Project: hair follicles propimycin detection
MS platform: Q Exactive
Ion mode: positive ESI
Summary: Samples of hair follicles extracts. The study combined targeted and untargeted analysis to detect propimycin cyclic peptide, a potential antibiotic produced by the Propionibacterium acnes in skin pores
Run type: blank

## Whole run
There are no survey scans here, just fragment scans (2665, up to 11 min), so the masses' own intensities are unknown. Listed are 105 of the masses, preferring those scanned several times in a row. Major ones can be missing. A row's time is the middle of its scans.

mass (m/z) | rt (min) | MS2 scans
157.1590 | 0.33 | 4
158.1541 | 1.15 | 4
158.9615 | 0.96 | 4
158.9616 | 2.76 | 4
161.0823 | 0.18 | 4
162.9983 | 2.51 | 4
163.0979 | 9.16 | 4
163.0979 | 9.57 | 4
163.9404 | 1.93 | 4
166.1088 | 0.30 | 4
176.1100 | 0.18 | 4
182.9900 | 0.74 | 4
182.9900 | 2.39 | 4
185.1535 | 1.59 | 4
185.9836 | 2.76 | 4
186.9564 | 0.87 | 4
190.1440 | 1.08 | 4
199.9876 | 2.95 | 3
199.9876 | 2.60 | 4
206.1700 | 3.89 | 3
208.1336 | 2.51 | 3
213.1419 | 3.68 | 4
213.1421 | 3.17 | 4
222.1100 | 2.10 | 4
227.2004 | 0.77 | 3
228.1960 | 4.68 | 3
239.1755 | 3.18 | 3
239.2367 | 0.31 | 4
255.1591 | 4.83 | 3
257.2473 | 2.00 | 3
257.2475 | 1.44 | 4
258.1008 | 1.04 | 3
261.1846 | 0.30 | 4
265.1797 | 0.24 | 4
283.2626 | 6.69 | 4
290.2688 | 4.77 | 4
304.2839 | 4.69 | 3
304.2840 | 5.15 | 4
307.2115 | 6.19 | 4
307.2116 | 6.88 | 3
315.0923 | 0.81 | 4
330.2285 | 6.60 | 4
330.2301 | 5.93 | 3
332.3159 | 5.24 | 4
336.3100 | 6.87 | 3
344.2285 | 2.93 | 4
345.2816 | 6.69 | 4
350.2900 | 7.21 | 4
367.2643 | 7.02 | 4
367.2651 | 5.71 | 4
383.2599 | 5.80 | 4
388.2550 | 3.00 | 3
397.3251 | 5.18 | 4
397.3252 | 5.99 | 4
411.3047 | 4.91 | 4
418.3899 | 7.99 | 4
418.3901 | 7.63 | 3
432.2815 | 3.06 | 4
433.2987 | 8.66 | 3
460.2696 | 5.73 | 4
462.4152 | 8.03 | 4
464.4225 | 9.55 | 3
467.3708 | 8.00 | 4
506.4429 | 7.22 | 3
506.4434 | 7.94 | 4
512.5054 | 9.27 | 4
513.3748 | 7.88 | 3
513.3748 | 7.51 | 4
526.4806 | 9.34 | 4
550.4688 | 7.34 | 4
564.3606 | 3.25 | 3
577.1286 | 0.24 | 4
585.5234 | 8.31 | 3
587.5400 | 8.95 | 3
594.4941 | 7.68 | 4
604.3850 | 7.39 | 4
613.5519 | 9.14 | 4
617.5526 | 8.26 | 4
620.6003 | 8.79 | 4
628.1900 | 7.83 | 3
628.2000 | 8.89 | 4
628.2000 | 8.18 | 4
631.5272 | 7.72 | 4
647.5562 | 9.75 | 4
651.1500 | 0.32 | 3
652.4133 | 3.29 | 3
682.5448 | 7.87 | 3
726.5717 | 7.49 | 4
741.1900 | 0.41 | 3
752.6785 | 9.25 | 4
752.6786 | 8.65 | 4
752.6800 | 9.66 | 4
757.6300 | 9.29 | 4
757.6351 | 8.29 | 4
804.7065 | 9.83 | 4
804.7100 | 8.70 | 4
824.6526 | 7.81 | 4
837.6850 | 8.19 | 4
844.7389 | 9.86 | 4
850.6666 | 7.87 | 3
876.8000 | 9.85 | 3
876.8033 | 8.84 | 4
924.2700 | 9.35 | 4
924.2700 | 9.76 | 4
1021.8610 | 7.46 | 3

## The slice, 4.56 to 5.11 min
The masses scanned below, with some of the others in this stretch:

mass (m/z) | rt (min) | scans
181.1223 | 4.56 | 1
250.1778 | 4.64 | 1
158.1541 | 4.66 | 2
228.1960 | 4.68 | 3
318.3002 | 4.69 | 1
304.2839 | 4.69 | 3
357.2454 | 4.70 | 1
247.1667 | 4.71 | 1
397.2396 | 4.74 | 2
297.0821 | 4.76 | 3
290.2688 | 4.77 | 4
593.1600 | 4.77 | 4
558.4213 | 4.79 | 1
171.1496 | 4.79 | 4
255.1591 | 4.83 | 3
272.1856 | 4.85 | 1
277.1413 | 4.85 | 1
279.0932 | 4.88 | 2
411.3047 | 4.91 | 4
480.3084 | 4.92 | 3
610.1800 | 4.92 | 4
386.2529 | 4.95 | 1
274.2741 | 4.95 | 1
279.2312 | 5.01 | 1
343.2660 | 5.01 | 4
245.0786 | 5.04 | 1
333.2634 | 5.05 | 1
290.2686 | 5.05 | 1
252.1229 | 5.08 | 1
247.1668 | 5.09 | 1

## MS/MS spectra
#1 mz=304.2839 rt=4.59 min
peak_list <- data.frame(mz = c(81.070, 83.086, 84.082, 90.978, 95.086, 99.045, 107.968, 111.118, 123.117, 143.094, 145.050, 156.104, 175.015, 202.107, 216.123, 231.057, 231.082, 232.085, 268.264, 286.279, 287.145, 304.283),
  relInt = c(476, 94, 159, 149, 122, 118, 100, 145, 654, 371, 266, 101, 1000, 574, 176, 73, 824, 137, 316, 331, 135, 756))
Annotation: Losses from the precursor: 2 H2O to 268.264. Composition C17H38NO3+; not identified further. This scan alone may not settle the call. Much of the strong signal is not assigned to this ion.

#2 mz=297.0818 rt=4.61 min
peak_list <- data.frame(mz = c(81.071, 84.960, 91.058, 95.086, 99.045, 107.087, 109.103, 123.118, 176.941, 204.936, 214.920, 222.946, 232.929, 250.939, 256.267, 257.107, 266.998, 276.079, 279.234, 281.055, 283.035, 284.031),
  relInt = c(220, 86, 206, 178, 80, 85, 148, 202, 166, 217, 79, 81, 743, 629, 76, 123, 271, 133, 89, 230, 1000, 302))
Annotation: Fragments with one fitting formula: 123.118 C9H15+, 109.103 C8H13+, 107.087 C8H11+, 95.086 C7H11+, 81.071 C6H9+. No formula scored well. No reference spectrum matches.

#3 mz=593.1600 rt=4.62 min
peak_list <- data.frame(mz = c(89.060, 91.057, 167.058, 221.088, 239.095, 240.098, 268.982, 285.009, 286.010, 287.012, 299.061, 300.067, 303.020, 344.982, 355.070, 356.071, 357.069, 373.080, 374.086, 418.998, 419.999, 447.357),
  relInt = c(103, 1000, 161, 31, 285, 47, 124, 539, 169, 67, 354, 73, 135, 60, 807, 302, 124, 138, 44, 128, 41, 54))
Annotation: Reads as siloxane background ion. Confidence 0.95.

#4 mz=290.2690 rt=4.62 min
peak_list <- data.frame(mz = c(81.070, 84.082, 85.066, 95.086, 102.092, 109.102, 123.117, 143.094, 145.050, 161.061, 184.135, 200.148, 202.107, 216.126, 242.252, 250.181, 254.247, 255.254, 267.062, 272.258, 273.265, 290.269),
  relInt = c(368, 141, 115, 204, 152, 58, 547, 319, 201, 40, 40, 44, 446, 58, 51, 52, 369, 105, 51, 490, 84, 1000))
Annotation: Losses from the precursor: H2O to 272.258, 2 H2O to 254.247. Peaks explained: 272.258 C16H34NO2+, 254.247 C16H32NO+, 123.117 C9H15+. Best ion formula, uncertain: C16H36NO3+. Confidence 0.57.

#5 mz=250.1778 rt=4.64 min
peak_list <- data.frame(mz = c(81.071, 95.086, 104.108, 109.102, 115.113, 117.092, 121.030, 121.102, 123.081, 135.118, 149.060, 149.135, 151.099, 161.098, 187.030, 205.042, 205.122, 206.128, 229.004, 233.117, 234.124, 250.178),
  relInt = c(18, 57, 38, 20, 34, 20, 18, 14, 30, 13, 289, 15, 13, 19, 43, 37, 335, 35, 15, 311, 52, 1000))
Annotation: Composition C13H25NNaO2+; not identified further. Another ion of the same compound would help confirm this.

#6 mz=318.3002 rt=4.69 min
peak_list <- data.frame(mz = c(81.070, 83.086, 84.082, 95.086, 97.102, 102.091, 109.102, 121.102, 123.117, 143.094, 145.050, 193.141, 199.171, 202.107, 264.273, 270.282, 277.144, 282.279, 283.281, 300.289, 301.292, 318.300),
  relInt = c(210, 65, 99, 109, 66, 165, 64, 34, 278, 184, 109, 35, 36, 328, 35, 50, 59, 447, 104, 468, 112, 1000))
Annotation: Losses from the precursor: H2O to 300.289, 2 H2O to 282.279. Fragment formulas: 300.289 C18H38NO2+, 282.279 C18H36NO+, 123.117 C9H15+. Best ion formula, uncertain: C18H40NO3+. Confidence 0.86.

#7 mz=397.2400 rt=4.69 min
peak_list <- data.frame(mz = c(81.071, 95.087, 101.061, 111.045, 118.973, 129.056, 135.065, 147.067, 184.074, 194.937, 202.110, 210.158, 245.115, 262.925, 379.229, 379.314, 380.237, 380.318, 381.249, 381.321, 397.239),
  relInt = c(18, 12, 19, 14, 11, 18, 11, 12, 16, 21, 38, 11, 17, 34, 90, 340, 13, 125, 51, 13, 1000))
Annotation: Losses from the precursor: H2O to 379.229. Fragments with one fitting formula: 81.071 C6H9+. No formula scored well. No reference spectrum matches.

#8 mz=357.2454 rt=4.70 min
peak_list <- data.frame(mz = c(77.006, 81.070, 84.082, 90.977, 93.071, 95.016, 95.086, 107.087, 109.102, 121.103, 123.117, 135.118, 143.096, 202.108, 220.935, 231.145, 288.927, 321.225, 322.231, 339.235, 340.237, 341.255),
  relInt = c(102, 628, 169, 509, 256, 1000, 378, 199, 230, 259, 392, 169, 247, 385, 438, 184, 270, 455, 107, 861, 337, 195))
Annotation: Losses from the precursor: H2O to 339.235, 2 H2O to 321.225. Fragments with one fitting formula: 135.118 C10H15+, 121.103 C9H13+, 109.102 C8H13+, 107.087 C8H11+, 93.071 C7H9+. No formula scored well. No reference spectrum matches.

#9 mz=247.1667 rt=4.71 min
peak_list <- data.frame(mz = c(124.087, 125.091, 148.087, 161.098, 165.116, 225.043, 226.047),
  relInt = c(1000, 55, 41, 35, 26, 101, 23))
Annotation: Best ion formula, uncertain: C12H19N6+. This spectrum alone may not be enough to confirm it. Confidence 0.50.

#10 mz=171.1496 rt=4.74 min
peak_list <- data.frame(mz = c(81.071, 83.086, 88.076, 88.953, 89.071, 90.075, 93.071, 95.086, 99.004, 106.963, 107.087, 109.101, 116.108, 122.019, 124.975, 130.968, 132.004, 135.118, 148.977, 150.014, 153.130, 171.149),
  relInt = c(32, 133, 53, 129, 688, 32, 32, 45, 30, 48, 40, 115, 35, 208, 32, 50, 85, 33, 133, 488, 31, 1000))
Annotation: Best ion formula, uncertain: C9H19N2O+. This spectrum alone may not be enough to confirm it.

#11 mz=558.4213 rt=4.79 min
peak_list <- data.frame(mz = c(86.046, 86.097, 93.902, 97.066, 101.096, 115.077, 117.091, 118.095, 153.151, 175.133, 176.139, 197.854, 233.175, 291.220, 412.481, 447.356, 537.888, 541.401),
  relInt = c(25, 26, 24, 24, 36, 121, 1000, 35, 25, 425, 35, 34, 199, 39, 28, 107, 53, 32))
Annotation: Assigned product ions: 175.133 C9H19O3+, 117.091 C6H13O2+. Tentatively PPG (9), CC(O)COC(C)COC(C)COC(C)COC(C)COC(C)COC(C)COC(C)COC(C)CO (C27H56O10, [M+NH4]+). Confidence 0.66. Likely class: Organooxygen compounds.
Possible structures for C27H56O10 [M+NH4]+ (probability):
PPG (9), CC(O)COC(C)COC(C)COC(C)COC(C)COC(C)COC(C)COC(C)COC(C)CO: 0.66
something else: 0.34

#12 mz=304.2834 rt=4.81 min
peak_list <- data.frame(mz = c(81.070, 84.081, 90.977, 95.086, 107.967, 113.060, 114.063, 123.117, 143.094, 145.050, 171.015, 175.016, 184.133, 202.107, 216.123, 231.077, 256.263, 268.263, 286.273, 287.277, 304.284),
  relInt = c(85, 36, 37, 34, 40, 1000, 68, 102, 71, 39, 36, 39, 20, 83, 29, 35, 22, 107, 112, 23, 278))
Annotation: Losses from the precursor: H2O to 286.273, 2 H2O to 268.263. Best ion formula, uncertain: C17H38NO3+. This scan alone may not settle the call. Confidence 0.85.

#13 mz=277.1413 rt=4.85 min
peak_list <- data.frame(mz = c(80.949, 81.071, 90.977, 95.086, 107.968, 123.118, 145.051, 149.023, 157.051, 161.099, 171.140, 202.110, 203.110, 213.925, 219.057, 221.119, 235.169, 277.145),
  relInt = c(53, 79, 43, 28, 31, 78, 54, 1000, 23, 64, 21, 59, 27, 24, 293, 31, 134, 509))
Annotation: Fragments with one fitting formula: 123.118 C9H15+, 81.071 C6H9+. No formula scored well. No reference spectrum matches.

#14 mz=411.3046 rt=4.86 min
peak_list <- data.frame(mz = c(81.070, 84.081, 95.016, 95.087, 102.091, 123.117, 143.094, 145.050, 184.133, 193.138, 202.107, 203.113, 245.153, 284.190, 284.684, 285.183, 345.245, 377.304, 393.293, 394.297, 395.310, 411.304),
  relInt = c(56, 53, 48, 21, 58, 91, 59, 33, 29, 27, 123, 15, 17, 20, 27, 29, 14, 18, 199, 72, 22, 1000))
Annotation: Losses from the precursor: H2O to 393.293. Fragments with one fitting formula: 95.087 C7H11+, 84.081 C5H10N+. No formula scored well. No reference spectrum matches.

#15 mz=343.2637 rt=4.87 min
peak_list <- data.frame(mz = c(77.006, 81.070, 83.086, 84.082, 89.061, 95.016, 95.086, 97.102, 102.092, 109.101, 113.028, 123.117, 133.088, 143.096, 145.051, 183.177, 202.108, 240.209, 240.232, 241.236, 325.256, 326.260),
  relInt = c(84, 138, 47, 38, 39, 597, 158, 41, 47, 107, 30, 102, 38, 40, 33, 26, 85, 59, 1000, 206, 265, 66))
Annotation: Best ion formula, uncertain: C20H39O2S+. This scan alone may not settle the call. Confidence 0.72.
Possible structures for C20H38O2S [M+H]+ (probability):
CCCCCC=CCC=CCCCCCCCCS(=O)CCO (in silico): 0.11
something else: 0.89

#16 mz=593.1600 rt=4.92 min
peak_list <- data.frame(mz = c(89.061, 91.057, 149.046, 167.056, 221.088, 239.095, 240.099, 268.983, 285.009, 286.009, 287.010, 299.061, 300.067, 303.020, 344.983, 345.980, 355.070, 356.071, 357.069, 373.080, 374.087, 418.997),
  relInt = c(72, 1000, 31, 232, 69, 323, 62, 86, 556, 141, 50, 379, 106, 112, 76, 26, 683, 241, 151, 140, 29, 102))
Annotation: Reads as siloxane background ion. Confidence 0.95.

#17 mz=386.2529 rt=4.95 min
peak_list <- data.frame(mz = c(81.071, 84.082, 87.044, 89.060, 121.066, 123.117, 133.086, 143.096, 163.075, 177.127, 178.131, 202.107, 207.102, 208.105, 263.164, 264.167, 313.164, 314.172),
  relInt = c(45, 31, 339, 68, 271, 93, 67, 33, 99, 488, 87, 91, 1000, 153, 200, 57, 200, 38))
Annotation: Peaks explained: 207.102 C12H15O3+, 177.127 C12H17O+, 87.044 C4H7O2+. Likely Cc1cc(CCC(=O)OCCOCCOCCO)cc(C(C)(C)C)c1O (C20H32O6, [M+NH4]+). Confidence 0.78. Likely class: Benzene and substituted derivatives.
Possible structures for C20H32O6 [M+NH4]+ (probability):
Cc1cc(CCC(=O)OCCOCCOCCO)cc(C(C)(C)C)c1O: 0.78
something else: 0.22

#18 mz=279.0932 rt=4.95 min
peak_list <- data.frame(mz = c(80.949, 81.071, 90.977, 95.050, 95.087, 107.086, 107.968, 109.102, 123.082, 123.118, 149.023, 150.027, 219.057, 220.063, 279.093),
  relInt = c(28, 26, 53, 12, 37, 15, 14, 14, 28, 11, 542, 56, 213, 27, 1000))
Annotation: Best ion formula, uncertain: C18H16OP+.

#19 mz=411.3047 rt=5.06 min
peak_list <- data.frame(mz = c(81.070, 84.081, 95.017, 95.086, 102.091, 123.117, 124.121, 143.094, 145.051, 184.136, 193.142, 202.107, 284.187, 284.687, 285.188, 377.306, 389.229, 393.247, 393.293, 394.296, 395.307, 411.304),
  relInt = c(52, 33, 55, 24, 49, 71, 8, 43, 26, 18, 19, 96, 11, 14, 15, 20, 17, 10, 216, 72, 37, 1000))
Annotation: Losses from the precursor: H2O to 393.293. Fragments with one fitting formula: 95.086 C7H11+, 84.081 C5H10N+. No formula scored well. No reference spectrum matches.

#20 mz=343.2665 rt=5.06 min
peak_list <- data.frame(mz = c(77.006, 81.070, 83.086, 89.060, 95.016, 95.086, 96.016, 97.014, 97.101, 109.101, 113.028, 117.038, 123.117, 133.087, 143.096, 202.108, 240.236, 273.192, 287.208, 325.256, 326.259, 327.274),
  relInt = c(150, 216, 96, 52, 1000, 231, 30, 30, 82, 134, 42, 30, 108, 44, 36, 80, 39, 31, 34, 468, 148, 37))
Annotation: Losses from the precursor: H2O to 325.256. Fragment formulas: 325.256 C20H37OS+, 95.016 C2H7O2S+. Likely formula C20H38O2S ([M+H]+, ion C20H39O2S+). Confidence 0.74.
Possible structures for C20H38O2S [M+H]+ (probability):
CCCCCC=CCC=CCCCCCCCCS(=O)CCO (in silico): 0.18
something else: 0.82

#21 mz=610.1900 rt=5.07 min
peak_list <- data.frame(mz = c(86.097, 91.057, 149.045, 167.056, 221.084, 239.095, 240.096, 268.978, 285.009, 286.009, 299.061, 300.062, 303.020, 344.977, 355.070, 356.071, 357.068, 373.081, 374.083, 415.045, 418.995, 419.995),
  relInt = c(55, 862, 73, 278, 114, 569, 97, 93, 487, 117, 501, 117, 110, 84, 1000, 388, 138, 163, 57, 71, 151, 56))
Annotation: Reads as siloxane background ion. Confidence 0.95.

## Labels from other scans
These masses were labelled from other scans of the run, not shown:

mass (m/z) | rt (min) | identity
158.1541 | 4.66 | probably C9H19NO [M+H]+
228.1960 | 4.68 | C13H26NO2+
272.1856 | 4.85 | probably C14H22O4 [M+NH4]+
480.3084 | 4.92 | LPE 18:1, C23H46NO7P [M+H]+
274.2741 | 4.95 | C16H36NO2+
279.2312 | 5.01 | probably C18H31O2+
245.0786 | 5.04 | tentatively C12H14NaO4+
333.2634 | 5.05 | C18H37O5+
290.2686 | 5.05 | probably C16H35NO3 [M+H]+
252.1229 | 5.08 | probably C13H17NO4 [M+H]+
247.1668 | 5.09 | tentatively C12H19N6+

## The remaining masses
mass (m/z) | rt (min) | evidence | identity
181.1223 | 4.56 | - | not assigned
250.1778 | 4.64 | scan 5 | probably C13H25NNaO2+
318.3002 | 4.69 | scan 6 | tentatively C18H40NO3+
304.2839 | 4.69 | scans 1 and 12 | probably C17H38NO3+ (the spectrum may be mixed)
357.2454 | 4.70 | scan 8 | not assigned
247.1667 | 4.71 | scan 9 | tentatively C12H19N6+
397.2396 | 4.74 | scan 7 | not assigned
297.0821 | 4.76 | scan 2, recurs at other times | not assigned (perhaps background, or a peak's tail)
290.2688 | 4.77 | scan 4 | tentatively C16H36NO3+
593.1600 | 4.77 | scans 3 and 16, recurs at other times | probably a siloxane background ion (perhaps background, or a peak's tail)
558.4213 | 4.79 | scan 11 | tentatively PPG (9), C27H56O10 [M+NH4]+, usually a lab contaminant
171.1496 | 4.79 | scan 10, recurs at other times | tentatively C9H19N2O+ (perhaps background, or a peak's tail)
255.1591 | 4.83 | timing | probably [M+H]+ of the molecule that gives 272.1856 (C14H22O4)
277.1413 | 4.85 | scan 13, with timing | probably [M+Na]+ of the molecule that gives 272.1856 (C14H22O4)
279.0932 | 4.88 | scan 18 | tentatively C18H16OP+
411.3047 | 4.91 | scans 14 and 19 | not assigned
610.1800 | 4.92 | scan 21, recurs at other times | probably a siloxane background ion (perhaps background, or a peak's tail)
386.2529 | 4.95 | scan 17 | likely Cc1cc(CCC(=O)OCCOCCOCCO)cc(C(C)(C)C)c1O, C20H32O6 [M+NH4]+, usually a lab contaminant
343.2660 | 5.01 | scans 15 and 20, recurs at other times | probably C20H38O2S [M+H]+ (perhaps background, or a peak's tail)

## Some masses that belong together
- At 4.85 min, 3 masses probably come from one molecule, C14H22O4: 272.1856 [M+NH4]+, 255.1591 [M+H]+ and 277.1413 [M+Na]+.